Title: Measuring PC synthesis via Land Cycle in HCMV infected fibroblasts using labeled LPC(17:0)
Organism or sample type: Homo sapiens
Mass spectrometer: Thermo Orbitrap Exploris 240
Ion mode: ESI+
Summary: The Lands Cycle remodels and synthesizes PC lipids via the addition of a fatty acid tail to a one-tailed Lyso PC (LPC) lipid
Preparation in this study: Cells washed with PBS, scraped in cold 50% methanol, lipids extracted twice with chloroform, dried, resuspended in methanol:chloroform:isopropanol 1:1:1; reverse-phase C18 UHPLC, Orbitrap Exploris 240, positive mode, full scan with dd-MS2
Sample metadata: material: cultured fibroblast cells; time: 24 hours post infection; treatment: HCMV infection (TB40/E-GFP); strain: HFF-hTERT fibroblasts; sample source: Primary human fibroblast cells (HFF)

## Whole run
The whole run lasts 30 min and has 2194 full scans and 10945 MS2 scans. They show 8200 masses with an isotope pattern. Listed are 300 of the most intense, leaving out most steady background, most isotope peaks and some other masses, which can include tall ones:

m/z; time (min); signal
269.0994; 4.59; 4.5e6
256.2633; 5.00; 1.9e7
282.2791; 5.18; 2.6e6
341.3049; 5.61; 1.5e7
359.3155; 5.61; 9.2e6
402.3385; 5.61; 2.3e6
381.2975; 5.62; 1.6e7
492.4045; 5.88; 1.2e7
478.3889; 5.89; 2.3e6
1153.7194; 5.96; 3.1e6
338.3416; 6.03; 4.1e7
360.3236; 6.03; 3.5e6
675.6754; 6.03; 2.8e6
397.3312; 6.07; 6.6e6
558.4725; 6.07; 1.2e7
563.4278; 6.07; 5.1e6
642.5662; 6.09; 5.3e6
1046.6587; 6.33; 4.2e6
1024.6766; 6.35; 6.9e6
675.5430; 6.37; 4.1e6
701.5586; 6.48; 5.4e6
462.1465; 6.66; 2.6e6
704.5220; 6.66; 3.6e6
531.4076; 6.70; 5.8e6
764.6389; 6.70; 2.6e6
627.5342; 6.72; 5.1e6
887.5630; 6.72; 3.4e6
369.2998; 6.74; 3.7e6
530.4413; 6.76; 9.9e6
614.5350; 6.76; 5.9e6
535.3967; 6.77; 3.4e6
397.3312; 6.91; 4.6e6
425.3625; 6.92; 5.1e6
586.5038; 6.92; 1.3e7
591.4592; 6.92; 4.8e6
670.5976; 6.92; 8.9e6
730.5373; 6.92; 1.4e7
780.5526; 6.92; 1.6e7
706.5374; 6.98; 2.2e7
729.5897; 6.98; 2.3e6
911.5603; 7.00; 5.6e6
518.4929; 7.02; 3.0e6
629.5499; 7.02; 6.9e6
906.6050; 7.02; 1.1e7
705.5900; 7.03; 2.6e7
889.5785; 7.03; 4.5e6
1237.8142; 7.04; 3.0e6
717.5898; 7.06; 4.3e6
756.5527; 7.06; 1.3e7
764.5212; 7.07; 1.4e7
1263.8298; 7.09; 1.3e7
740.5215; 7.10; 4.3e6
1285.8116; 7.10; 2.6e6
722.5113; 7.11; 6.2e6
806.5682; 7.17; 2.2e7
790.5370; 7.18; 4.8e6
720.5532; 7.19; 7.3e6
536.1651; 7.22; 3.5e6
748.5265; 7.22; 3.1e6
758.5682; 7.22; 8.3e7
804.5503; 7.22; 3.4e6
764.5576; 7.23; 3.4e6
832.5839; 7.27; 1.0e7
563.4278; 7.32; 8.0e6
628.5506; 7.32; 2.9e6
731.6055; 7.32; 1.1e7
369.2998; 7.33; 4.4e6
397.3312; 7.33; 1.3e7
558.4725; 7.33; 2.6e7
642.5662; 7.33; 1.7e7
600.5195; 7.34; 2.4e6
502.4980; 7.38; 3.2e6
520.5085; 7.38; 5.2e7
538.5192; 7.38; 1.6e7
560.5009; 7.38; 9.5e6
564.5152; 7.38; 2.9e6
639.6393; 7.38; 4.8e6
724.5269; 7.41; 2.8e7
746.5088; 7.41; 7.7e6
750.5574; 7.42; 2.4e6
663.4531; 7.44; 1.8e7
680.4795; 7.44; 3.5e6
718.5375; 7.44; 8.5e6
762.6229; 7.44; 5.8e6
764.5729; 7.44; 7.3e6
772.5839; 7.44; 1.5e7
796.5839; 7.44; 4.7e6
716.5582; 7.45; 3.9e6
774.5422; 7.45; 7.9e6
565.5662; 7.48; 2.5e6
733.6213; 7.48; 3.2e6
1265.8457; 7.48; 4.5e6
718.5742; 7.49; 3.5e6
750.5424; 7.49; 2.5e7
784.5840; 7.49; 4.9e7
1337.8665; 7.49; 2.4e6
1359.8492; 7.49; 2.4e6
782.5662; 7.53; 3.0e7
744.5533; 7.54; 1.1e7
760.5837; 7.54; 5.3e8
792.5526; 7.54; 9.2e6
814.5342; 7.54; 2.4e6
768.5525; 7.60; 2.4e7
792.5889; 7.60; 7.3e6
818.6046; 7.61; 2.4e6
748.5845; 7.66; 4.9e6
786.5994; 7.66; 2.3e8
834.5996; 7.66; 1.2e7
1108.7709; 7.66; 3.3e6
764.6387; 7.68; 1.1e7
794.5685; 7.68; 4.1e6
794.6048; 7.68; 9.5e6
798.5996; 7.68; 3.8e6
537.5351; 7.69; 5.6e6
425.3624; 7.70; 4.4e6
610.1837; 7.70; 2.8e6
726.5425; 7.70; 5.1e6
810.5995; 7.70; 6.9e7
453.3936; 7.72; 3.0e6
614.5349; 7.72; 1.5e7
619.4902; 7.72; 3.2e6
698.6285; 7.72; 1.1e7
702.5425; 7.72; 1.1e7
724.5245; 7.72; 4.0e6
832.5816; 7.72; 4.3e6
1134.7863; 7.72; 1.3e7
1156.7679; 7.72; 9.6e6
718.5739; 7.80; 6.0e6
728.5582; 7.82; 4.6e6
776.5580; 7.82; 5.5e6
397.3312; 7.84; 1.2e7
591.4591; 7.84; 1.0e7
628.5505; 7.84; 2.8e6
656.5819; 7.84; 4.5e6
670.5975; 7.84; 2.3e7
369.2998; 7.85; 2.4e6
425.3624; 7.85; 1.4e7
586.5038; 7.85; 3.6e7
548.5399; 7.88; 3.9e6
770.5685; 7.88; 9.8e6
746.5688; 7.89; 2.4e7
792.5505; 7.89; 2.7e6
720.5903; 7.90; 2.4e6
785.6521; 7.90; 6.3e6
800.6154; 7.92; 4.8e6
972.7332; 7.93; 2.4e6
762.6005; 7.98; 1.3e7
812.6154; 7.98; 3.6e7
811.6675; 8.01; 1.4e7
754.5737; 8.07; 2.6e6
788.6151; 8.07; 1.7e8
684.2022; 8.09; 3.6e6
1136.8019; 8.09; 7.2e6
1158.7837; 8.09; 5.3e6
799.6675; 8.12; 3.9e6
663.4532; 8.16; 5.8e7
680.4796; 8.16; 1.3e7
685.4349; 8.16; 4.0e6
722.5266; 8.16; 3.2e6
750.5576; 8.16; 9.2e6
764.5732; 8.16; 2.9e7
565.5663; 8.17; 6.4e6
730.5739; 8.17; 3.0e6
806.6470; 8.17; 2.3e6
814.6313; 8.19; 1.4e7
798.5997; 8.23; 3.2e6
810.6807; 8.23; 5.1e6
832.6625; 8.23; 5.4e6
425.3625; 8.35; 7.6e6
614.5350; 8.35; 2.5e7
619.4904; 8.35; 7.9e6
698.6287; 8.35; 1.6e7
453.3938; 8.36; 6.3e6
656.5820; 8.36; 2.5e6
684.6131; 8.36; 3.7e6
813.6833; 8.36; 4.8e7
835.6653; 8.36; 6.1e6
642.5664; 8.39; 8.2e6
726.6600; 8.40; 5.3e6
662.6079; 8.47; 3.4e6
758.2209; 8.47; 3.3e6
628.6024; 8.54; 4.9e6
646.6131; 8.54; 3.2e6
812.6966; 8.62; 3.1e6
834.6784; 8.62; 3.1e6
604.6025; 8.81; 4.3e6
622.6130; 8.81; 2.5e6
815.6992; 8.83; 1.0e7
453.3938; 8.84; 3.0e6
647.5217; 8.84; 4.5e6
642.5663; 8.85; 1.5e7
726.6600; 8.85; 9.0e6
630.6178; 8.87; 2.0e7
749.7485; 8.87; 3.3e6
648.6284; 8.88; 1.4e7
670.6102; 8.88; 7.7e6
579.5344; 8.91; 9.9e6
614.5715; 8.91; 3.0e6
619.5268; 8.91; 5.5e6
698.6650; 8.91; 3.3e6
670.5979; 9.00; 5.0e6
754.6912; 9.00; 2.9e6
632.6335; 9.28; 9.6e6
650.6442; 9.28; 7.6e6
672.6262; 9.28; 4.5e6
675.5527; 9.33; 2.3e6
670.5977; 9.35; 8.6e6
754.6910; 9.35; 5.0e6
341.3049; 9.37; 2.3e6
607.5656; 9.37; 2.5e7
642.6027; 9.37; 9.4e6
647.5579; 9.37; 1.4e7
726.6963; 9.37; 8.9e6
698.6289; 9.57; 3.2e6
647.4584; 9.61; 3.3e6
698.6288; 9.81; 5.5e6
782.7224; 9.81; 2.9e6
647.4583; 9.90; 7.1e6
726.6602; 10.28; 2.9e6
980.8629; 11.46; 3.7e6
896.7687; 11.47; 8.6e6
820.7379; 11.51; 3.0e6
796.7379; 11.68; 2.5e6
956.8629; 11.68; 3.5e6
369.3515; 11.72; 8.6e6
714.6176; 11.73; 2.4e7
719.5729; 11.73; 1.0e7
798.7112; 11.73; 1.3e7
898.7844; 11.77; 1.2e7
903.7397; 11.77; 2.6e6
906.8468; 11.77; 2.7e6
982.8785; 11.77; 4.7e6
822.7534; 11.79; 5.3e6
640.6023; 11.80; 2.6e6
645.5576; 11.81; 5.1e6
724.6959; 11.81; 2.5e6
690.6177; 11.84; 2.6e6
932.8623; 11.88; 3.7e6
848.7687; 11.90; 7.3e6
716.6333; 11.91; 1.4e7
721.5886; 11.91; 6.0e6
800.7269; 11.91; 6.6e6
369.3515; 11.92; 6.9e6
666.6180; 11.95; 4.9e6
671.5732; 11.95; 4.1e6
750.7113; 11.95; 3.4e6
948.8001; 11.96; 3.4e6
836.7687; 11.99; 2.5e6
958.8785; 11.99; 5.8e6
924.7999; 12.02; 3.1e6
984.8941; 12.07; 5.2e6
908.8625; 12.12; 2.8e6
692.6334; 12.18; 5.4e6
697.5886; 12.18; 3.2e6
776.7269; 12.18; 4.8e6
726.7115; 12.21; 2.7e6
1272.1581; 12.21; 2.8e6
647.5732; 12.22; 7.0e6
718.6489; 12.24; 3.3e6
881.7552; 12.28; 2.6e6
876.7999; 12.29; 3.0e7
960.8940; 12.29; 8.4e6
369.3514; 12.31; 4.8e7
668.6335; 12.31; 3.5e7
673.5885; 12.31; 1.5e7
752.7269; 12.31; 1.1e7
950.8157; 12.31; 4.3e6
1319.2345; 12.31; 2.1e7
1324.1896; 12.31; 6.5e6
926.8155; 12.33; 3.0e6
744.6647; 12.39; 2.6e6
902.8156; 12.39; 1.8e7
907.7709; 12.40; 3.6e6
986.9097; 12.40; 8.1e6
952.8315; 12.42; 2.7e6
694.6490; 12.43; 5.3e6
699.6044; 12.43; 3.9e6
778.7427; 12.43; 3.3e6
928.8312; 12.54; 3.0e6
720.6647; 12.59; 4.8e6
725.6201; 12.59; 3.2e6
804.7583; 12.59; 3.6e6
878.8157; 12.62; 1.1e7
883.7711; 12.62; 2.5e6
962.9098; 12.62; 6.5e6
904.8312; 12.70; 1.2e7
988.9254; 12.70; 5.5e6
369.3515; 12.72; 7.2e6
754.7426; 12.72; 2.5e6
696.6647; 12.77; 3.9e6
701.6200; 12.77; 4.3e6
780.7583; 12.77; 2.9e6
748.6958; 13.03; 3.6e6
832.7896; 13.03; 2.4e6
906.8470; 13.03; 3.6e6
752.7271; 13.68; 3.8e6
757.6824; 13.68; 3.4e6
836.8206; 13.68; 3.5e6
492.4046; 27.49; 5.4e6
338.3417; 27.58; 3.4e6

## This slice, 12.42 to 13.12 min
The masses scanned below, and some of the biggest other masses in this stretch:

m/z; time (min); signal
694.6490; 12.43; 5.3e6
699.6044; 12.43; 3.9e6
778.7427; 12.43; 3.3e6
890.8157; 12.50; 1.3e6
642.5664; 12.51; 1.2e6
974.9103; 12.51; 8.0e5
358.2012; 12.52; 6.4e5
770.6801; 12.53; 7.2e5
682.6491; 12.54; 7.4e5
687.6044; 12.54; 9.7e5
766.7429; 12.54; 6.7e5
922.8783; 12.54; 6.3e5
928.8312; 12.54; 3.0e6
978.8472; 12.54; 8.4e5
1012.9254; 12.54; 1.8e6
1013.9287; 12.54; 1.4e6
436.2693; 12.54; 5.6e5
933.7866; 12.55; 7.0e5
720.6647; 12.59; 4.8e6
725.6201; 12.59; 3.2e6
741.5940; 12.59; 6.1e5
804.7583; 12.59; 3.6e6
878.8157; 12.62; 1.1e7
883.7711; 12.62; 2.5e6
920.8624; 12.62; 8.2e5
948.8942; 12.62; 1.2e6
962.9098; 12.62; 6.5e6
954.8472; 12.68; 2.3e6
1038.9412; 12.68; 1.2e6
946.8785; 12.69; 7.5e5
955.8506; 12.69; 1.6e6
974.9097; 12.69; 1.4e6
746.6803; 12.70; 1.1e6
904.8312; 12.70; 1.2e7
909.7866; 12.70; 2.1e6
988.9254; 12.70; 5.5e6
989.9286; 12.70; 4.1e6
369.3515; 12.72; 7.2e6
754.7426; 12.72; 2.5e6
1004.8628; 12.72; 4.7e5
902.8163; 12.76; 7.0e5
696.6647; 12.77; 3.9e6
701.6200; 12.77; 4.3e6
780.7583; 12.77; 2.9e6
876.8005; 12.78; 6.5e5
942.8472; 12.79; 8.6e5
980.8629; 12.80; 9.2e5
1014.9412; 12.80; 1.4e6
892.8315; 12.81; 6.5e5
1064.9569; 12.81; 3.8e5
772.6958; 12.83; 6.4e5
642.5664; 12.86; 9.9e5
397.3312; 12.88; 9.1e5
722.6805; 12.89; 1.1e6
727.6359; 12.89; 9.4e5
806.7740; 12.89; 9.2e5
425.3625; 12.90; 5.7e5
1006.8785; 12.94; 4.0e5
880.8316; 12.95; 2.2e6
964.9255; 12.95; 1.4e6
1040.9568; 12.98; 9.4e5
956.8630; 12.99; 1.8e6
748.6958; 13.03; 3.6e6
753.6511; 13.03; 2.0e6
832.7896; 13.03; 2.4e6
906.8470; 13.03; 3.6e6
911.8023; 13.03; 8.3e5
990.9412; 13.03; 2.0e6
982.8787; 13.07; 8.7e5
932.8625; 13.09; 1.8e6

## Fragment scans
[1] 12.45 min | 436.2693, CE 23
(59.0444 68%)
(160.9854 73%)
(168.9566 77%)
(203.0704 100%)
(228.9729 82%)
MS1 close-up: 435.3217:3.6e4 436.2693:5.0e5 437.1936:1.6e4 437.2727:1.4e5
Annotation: Best ion formula, uncertain: C24H38NO6+. Some main peaks are unassigned, so the spectrum may be mixed.

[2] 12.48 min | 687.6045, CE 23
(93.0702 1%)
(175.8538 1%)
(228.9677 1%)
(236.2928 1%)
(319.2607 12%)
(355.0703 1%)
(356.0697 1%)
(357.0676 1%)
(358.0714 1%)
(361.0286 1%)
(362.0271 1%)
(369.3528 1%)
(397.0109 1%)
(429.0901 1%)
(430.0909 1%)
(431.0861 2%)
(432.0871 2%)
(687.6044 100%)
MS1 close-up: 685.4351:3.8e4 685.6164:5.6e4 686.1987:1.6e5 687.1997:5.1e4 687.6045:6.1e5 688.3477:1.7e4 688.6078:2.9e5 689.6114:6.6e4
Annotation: A weak lead: CE 19:1, C46H80O2, [M+Na]+. Estimated probability 0.55.
Peaks: 93.0702 C7H9+; 319.2607 C19H36NaO2+; 687.6044 C46H80NaO2+ (precursor)

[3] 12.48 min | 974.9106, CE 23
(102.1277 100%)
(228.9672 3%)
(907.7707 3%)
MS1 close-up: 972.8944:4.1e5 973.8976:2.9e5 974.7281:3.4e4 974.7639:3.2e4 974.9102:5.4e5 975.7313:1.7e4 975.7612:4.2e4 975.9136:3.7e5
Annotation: Best ion formula, uncertain: C62H120NO6+. Estimated probability 0.54.

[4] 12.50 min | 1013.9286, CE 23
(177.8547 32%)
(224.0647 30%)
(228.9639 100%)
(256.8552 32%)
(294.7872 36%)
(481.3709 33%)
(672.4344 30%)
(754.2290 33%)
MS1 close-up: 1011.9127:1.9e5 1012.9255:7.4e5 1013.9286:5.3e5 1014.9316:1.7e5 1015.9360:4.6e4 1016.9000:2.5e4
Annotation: Best ion formula, uncertain: C65H122NO6+. What was isolated is the M+1 isotope of that ion.

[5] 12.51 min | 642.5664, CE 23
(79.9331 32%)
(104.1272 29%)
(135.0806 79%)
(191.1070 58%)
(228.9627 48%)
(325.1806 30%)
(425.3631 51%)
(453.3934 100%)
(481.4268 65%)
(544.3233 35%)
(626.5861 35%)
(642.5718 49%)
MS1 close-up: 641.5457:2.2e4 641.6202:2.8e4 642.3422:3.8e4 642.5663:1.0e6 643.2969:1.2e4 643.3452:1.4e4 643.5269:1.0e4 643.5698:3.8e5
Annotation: Best ion formula, uncertain: C38H76NO6+.
Peaks: 135.0806 C9H11O+; 191.1070 C12H15O2+; 425.3631 C26H49O4+; 453.3934 C28H53O4+; 642.5718 C38H76NO6+ (precursor)

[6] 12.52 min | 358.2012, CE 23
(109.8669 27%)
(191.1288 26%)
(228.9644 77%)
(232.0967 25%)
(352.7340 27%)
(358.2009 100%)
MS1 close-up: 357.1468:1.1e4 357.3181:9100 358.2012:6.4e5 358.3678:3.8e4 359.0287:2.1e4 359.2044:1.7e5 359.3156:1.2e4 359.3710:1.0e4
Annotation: Best ion formula, uncertain: C21H28NO4+. A better scan would help confirm this.

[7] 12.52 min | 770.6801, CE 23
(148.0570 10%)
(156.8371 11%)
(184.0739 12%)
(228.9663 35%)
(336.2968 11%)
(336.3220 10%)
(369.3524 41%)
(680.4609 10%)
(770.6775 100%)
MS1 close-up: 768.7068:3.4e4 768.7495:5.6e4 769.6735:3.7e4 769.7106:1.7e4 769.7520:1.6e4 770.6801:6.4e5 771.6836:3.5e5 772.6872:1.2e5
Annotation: A weak lead: CE 26:6, C53H84O2, [M+NH4]+.

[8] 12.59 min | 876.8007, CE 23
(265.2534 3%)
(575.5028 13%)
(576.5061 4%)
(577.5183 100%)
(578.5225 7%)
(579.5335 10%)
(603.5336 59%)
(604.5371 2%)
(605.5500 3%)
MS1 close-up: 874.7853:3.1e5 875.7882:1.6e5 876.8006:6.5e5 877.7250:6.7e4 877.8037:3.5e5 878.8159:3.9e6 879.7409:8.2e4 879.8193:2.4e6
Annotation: [M+NH4]+ of TG 52:2, C55H102O6 (rule-based lipid annotation).
Peaks: 575.5028 C37H67O4+; 577.5183 C37H69O4+; 579.5335 C37H71O4+; 603.5336 C39H71O4+

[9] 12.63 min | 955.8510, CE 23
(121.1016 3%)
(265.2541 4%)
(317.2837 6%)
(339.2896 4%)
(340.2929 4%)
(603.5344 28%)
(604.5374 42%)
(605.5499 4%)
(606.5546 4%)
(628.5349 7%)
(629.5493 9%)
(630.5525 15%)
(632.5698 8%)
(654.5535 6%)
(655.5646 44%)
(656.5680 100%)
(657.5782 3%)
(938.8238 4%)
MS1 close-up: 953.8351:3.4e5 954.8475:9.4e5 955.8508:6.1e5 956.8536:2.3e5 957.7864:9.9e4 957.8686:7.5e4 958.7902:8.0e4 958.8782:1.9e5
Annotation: Ion formula C61H112NO6+; adduct and structure open. What was isolated is the M+1 isotope of that ion.

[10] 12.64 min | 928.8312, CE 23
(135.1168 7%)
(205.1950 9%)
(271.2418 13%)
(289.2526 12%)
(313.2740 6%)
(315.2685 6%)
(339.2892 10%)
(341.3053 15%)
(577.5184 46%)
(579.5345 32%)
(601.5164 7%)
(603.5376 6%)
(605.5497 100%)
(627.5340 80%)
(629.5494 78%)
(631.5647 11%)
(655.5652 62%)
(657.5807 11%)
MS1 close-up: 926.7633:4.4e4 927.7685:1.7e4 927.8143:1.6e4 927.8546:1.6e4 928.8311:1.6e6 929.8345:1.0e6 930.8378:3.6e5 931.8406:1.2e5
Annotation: Lipid: TG 56:4 (C59H106O6, [M+NH4]+).
Peaks: 135.1168 C10H15+; 205.1950 C15H25+; 271.2418 C20H31+; 289.2526 C20H33O+; 313.2740 C19H37O3+; 315.2685 C22H35O+; 339.2892 C21H39O3+; 341.3053 C21H41O3+; 577.5184 C37H69O4+; 579.5345 C37H71O4+; 605.5497 C39H73O4+; 627.5340 C41H71O4+; 629.5494 C41H73O4+; 631.5647 C41H75O4+; 655.5652 C43H75O4+; 657.5807 C43H77O4+

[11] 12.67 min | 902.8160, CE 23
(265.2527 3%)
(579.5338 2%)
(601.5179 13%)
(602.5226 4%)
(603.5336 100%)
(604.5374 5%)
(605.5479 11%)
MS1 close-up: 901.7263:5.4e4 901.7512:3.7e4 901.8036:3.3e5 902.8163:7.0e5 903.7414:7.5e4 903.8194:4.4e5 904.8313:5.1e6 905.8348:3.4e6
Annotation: [M+NH4]+ of TG 54:3, C57H104O6 (rule-based lipid annotation).
Peaks: 601.5179 C39H69O4+; 603.5336 C39H71O4+

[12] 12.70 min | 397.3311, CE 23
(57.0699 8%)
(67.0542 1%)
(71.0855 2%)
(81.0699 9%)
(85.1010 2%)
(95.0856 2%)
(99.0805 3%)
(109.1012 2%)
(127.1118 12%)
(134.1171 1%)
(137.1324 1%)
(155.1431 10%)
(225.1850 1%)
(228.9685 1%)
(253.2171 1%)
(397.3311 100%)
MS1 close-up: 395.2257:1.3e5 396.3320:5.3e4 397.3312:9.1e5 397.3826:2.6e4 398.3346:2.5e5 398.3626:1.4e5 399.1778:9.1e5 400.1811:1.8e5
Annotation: Ion formula C24H45O4+; adduct and structure open. Estimated probability 0.99. Likely class: Fatty Acyls. May be an in-source fragment.
Peaks: 57.0699 C4H9+; 67.0542 C5H7+; 71.0855 C5H11+; 81.0699 C6H9+; 85.1010 C6H13+; 95.0856 C7H11+; 99.0805 C6H11O+; 109.1012 C8H13+; 127.1118 C8H15O+; 137.1324 C10H17+; 155.1431 C10H19O+; 225.1850 C14H25O2+; 253.2171 C16H29O2+; 397.3311 C24H45O4+ (precursor)

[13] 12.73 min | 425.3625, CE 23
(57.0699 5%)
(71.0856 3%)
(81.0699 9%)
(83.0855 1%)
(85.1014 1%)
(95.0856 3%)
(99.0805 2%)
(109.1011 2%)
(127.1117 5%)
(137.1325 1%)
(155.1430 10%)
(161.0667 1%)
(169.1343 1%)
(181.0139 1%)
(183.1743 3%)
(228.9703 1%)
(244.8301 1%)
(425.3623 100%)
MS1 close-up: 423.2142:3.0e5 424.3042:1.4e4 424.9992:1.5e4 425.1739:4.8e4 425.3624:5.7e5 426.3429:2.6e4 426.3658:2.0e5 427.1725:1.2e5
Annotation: Ion formula C26H49O4+; adduct and structure open. May be an in-source fragment. Estimated probability 1.00.
Peaks: 57.0699 C4H9+; 71.0856 C5H11+; 81.0699 C6H9+; 83.0855 C6H11+; 85.1014 C6H13+; 95.0856 C7H11+; 99.0805 C6H11O+; 109.1011 C8H13+; 127.1117 C8H15O+; 137.1325 C10H17+; 155.1430 C10H19O+; 183.1743 C12H23O+; 425.3623 C26H49O4+ (precursor)

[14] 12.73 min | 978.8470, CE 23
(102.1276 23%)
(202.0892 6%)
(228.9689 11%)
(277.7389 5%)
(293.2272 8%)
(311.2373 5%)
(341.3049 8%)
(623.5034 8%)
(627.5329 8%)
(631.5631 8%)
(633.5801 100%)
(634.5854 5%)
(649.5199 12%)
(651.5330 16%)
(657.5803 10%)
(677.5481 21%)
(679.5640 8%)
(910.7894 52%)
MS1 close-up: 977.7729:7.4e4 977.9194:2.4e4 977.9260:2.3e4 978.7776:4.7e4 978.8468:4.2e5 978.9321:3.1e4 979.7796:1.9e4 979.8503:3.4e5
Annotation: Ion formula C63H112NO6+; adduct and structure open. Estimated probability 0.99. Likely class: Glycerolipids.
Peaks: 293.2272 C22H29+; 311.2373 C22H31O+; 341.3049 C21H41O3+; 623.5034 C41H67O4+; 627.5329 C41H71O4+; 633.5801 C41H77O4+; 649.5199 C43H69O4+; 651.5330 C43H71O4+; 657.5803 C43H77O4+; 677.5481 C45H73O4+; 679.5640 C45H75O4+

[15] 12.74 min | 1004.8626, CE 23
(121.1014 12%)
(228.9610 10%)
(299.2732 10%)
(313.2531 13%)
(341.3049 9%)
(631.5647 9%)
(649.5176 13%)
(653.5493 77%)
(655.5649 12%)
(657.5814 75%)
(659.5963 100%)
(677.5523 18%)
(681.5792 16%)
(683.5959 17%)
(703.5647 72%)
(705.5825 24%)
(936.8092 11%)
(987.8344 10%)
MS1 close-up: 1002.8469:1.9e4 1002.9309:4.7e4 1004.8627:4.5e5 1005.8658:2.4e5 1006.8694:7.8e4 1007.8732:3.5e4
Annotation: triacylglycerol; TG 62:8; C65H110O6; [M+NH4]+.
Peaks: 121.1014 C9H13+; 299.2732 C22H35+; 313.2531 C22H33O+; 341.3049 C21H41O3+; 631.5647 C41H75O4+; 649.5176 C43H69O4+; 653.5493 C43H73O4+; 655.5649 C43H75O4+; 657.5814 C43H77O4+; 659.5963 C43H79O4+; 683.5959 C45H79O4+; 703.5647 C47H75O4+; 705.5825 C47H77O4+; 987.8344 C65H111O6+ (NH3 lost)

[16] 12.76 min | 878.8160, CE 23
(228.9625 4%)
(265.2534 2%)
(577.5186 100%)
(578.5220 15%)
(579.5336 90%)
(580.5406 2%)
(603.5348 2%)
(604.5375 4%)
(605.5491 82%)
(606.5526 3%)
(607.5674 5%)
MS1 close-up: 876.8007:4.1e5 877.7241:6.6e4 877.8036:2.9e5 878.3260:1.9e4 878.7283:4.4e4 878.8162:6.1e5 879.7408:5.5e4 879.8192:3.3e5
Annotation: Level 3: TG 52:1 | C55H104O6 | [M+NH4]+.
Peaks: 577.5186 C37H69O4+; 579.5336 C37H71O4+; 605.5491 C39H73O4+; 607.5674 C39H75O4+

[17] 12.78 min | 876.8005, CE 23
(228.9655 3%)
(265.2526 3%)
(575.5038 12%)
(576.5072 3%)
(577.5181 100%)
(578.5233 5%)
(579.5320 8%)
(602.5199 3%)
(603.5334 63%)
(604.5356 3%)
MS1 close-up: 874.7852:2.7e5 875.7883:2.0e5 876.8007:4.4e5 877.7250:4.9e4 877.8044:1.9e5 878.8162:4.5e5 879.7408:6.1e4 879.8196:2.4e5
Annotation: Lipid: TG 52:2 (C55H102O6, [M+NH4]+).
Peaks: 575.5038 C37H67O4+; 577.5181 C37H69O4+; 603.5334 C39H71O4+

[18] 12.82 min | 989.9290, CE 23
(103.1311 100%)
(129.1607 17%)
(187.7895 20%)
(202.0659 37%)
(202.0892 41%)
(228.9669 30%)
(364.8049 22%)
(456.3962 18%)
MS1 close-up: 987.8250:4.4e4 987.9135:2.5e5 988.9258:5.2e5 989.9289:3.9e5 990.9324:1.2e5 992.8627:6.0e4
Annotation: Best ion formula, uncertain: C63H122NO6+. What was isolated is the M+1 isotope of that ion.

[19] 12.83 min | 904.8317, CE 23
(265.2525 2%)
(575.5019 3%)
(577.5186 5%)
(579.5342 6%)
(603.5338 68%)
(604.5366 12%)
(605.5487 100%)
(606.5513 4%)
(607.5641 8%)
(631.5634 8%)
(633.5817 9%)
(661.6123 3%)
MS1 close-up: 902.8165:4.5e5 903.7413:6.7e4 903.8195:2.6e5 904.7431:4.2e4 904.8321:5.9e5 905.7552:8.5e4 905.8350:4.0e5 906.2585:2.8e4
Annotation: Level 3: TG 54:2 | C57H106O6 | [M+NH4]+.
Peaks: 577.5186 C37H69O4+; 579.5342 C37H71O4+; 603.5338 C39H71O4+; 605.5487 C39H73O4+; 607.5641 C39H75O4+; 633.5817 C41H77O4+

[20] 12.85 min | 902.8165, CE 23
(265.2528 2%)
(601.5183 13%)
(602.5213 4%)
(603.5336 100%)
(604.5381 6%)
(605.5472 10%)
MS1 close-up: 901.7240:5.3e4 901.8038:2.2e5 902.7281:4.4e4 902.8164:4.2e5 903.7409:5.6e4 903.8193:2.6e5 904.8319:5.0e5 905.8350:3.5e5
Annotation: triacylglycerol; TG 54:3; C57H104O6; [M+NH4]+.
Peaks: 601.5183 C39H69O4+; 603.5336 C39H71O4+

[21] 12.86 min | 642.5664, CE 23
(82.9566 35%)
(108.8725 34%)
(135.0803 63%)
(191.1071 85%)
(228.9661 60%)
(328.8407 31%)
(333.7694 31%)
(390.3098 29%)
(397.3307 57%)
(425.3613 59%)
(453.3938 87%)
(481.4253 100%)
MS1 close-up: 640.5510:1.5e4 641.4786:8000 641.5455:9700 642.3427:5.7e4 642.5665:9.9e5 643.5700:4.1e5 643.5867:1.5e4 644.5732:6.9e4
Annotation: Best ion formula, uncertain: C38H76NO6+.
Peaks: 135.0803 C9H11O+; 191.1071 C12H15O2+; 397.3307 C24H45O4+; 425.3613 C26H49O4+; 453.3938 C28H53O4+; 481.4253 C30H57O4+

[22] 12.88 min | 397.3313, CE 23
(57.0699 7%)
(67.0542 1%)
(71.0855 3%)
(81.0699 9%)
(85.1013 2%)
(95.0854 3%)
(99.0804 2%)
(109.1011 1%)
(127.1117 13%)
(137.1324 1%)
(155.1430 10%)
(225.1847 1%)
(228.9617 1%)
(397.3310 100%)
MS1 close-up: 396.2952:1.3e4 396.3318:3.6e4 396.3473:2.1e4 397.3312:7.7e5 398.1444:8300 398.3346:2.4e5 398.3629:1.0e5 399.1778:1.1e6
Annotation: Ion formula C24H45O4+; adduct and structure open. Estimated probability 0.99. Likely class: Fatty Acyls. May be an in-source fragment.
Peaks: 57.0699 C4H9+; 67.0542 C5H7+; 71.0855 C5H11+; 81.0699 C6H9+; 85.1013 C6H13+; 95.0854 C7H11+; 99.0804 C6H11O+; 109.1011 C8H13+; 127.1117 C8H15O+; 137.1324 C10H17+; 155.1430 C10H19O+; 225.1847 C14H25O2+; 397.3310 C24H45O4+ (precursor)

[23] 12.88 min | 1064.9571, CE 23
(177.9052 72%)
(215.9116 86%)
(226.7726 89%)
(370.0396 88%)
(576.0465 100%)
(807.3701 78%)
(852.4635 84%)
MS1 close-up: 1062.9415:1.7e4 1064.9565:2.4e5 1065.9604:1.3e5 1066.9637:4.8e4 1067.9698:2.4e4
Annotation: Best ion formula, uncertain: C69H126NO6+. Some main peaks are unassigned, so the spectrum may be mixed.

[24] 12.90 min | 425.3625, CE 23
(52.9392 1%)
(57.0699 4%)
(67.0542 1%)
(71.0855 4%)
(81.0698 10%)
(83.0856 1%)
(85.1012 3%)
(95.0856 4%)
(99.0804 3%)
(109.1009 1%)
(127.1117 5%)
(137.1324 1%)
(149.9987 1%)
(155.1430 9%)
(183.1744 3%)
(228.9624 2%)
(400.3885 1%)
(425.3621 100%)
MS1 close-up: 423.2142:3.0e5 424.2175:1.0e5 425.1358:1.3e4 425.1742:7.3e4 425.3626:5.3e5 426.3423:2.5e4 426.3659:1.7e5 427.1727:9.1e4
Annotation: Ion formula C26H49O4+; adduct and structure open. May be an in-source fragment. Estimated probability 1.00.
Peaks: 57.0699 C4H9+; 67.0542 C5H7+; 71.0855 C5H11+; 81.0698 C6H9+; 83.0856 C6H11+; 85.1012 C6H13+; 95.0856 C7H11+; 99.0804 C6H11O+; 109.1009 C8H13+; 127.1117 C8H15O+; 137.1324 C10H17+; 155.1430 C10H19O+; 183.1744 C12H23O+; 425.3621 C26H49O4+ (precursor)

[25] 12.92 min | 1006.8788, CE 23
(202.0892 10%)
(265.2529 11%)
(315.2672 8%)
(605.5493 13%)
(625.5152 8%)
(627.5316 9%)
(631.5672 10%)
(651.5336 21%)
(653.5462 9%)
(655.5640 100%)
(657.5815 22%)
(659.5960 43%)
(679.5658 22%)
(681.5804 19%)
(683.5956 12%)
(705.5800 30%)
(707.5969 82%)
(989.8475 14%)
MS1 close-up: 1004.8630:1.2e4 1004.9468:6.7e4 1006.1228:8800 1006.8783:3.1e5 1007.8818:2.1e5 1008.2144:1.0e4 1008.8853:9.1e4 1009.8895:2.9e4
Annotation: triacylglycerol; TG 62:7; C65H112O6; [M+NH4]+.
Peaks: 265.2529 C18H33O+; 315.2672 C22H35O+; 605.5493 C39H73O4+; 631.5672 C41H75O4+; 651.5336 C43H71O4+; 655.5640 C43H75O4+; 657.5815 C43H77O4+; 659.5960 C43H79O4+; 679.5658 C45H75O4+; 681.5804 C45H77O4+; 683.5956 C45H79O4+; 705.5800 C47H77O4+; 707.5969 C47H79O4+

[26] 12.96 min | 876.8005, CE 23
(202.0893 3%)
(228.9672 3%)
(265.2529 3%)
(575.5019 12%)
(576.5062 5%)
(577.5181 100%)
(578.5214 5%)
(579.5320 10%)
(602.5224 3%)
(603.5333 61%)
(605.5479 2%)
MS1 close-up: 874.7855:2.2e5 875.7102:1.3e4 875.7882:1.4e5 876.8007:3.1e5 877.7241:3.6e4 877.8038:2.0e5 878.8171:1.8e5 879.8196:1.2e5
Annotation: Lipid: TG 52:2 (C55H102O6, [M+NH4]+). Sum composition; the individual chains are not resolved.
Peaks: 575.5019 C37H67O4+; 577.5181 C37H69O4+; 603.5333 C39H71O4+

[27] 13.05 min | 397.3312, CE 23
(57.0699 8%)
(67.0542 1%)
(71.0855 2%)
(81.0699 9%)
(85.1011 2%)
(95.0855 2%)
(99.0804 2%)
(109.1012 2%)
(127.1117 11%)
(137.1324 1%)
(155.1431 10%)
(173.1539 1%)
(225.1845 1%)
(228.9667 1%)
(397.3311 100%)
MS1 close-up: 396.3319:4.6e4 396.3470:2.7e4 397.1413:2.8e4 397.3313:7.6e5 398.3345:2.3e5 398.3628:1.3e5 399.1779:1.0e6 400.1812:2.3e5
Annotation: Ion formula C24H45O4+; adduct and structure open. Estimated probability 0.99. Likely class: Fatty Acyls. May be an in-source fragment.
Peaks: 57.0699 C4H9+; 67.0542 C5H7+; 71.0855 C5H11+; 81.0699 C6H9+; 85.1011 C6H13+; 95.0855 C7H11+; 99.0804 C6H11O+; 109.1012 C8H13+; 127.1117 C8H15O+; 137.1324 C10H17+; 155.1431 C10H19O+; 173.1539 C10H21O2+; 225.1845 C14H25O2+; 397.3311 C24H45O4+ (precursor)

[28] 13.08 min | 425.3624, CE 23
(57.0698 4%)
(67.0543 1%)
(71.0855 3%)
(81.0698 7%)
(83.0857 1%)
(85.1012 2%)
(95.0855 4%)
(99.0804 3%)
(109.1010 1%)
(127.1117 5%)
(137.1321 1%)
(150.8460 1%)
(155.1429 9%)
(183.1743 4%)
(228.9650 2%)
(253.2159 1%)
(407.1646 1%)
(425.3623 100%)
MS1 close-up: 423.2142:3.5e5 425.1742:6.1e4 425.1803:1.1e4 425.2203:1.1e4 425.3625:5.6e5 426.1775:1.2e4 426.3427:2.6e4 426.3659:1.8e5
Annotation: Ion formula C26H49O4+; adduct and structure open. May be an in-source fragment. Estimated probability 1.00.
Peaks: 57.0698 C4H9+; 67.0543 C5H7+; 71.0855 C5H11+; 81.0698 C6H9+; 83.0857 C6H11+; 85.1012 C6H13+; 95.0855 C7H11+; 99.0804 C6H11O+; 109.1010 C8H13+; 127.1117 C8H15O+; 137.1321 C10H17+; 155.1429 C10H19O+; 183.1743 C12H23O+; 253.2159 C16H29O2+; 425.3623 C26H49O4+ (precursor)

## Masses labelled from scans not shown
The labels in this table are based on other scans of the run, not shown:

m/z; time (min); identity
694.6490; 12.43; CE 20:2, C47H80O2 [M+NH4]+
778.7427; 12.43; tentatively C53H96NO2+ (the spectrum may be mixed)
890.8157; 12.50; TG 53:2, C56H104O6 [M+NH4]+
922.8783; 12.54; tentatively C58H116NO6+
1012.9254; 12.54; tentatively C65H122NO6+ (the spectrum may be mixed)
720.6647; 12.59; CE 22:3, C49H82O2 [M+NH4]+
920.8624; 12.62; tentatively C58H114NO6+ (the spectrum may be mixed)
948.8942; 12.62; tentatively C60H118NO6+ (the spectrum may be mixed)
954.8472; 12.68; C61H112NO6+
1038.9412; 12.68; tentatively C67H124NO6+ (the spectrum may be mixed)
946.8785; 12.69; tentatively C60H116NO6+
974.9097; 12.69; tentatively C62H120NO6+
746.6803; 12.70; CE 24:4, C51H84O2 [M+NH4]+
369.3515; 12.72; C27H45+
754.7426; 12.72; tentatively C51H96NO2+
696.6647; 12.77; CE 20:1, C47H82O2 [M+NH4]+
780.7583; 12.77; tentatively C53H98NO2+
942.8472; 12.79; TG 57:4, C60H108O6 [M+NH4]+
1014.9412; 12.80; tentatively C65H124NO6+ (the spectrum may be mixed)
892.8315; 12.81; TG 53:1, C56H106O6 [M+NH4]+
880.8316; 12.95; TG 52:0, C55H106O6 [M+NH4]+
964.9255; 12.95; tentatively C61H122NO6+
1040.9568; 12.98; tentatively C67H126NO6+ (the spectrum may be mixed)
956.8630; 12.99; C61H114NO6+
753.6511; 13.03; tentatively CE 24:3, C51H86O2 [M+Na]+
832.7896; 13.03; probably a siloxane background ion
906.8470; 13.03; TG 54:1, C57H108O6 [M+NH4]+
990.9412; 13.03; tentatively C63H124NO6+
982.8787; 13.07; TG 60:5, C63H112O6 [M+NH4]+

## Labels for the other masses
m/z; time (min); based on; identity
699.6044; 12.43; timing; probably [M+Na]+ of the molecule that gives 694.6490 (CE 20:2)
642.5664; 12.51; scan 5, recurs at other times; tentatively C38H76NO6+ (perhaps background, or a peak's tail)
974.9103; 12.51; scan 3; tentatively C62H120NO6+
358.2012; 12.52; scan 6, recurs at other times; tentatively C21H28NO4+ (perhaps background, or a peak's tail)
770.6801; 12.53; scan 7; tentatively CE 26:6, C53H84O2 [M+NH4]+
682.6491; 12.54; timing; probably [M+NH4]+ of the molecule that gives 687.6044 (tentatively CE 19:1)
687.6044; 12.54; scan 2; tentatively CE 19:1, C46H80O2 [M+Na]+
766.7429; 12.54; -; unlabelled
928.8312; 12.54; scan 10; TG 56:4, C59H106O6 [M+NH4]+
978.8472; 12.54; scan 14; C63H112NO6+
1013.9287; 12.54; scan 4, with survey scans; probably an isotope peak of 1012.9254
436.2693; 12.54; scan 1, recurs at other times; tentatively C24H38NO6+ (the spectrum may be mixed) (perhaps background, or a peak's tail)
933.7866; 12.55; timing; probably [M+Na]+ of the molecule that gives 928.8312 (TG 56:4)
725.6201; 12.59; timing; probably [M+Na]+ of the molecule that gives 720.6647 (CE 22:3)
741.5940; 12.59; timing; probably [M+K]+ of the molecule that gives 720.6647 (CE 22:3)
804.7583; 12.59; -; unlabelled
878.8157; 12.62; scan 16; TG 52:1, C55H104O6 [M+NH4]+
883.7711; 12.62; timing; probably [M+Na]+ of the molecule that gives 878.8157 (TG 52:1)
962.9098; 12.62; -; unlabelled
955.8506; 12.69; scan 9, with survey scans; probably an isotope peak of 954.8472
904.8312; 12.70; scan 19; TG 54:2, C57H106O6 [M+NH4]+
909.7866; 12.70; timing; probably [M+Na]+ of the molecule that gives 904.8312 (TG 54:2)
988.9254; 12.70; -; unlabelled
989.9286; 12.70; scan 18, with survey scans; probably an isotope peak of 988.9254
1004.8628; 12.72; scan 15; TG 62:8, C65H110O6 [M+NH4]+
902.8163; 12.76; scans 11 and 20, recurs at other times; TG 54:3, C57H104O6 [M+NH4]+ (perhaps background, or a peak's tail)
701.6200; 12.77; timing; probably [M+Na]+ of the molecule that gives 696.6647 (CE 20:1)
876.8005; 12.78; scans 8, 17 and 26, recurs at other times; TG 52:2, C55H102O6 [M+NH4]+ (perhaps background, or a peak's tail)
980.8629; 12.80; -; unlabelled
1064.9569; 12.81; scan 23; tentatively C69H126NO6+ (the spectrum may be mixed)
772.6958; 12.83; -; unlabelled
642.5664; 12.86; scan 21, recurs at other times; tentatively C38H76NO6+ (perhaps background, or a peak's tail)
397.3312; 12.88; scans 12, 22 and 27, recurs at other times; C24H45O4+ (perhaps background, or a peak's tail)
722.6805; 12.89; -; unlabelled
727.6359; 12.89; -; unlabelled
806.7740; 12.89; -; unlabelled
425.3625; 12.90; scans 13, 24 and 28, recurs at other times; C26H49O4+ (perhaps background, or a peak's tail)
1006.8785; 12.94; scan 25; TG 62:7, C65H112O6 [M+NH4]+
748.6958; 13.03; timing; probably [M+NH4]+ of the molecule that gives 753.6511 (tentatively CE 24:3)
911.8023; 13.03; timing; probably [M+Na]+ of the molecule that gives 906.8470 (TG 54:1)
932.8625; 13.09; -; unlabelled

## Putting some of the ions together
- At 12.43 min, 2 masses probably come from one molecule, CE 20:2 (C47H80O2): 694.6490 [M+NH4]+ and 699.6044 [M+Na]+.
- At 12.54 min, 2 masses probably come from one molecule, TG 56:4 (C59H106O6): 928.8312 [M+NH4]+ and 933.7866 [M+Na]+.
- At 12.54 min, 2 masses probably come from one molecule, tentatively CE 19:1 (C46H80O2): 687.6044 [M+Na]+ and 682.6491 [M+NH4]+.
- At 12.59 min, 3 masses probably come from one molecule, CE 22:3 (C49H82O2): 720.6647 [M+NH4]+, 725.6201 [M+Na]+ and 741.5940 [M+K]+.
- At 12.62 min, 2 masses probably come from one molecule, TG 52:1 (C55H104O6): 878.8157 [M+NH4]+ and 883.7711 [M+Na]+.
- At 12.70 min, 2 masses probably come from one molecule, TG 54:2 (C57H106O6): 904.8312 [M+NH4]+ and 909.7866 [M+Na]+.
- At 12.77 min, 2 masses probably come from one molecule, CE 20:1 (C47H82O2): 696.6647 [M+NH4]+ and 701.6200 [M+Na]+.
- At 13.03 min, 2 masses probably come from one molecule, TG 54:1 (C57H108O6): 906.8470 [M+NH4]+ and 911.8023 [M+Na]+.
- At 13.03 min, 2 masses probably come from one molecule, tentatively CE 24:3 (C51H86O2): 753.6511 [M+Na]+ and 748.6958 [M+NH4]+.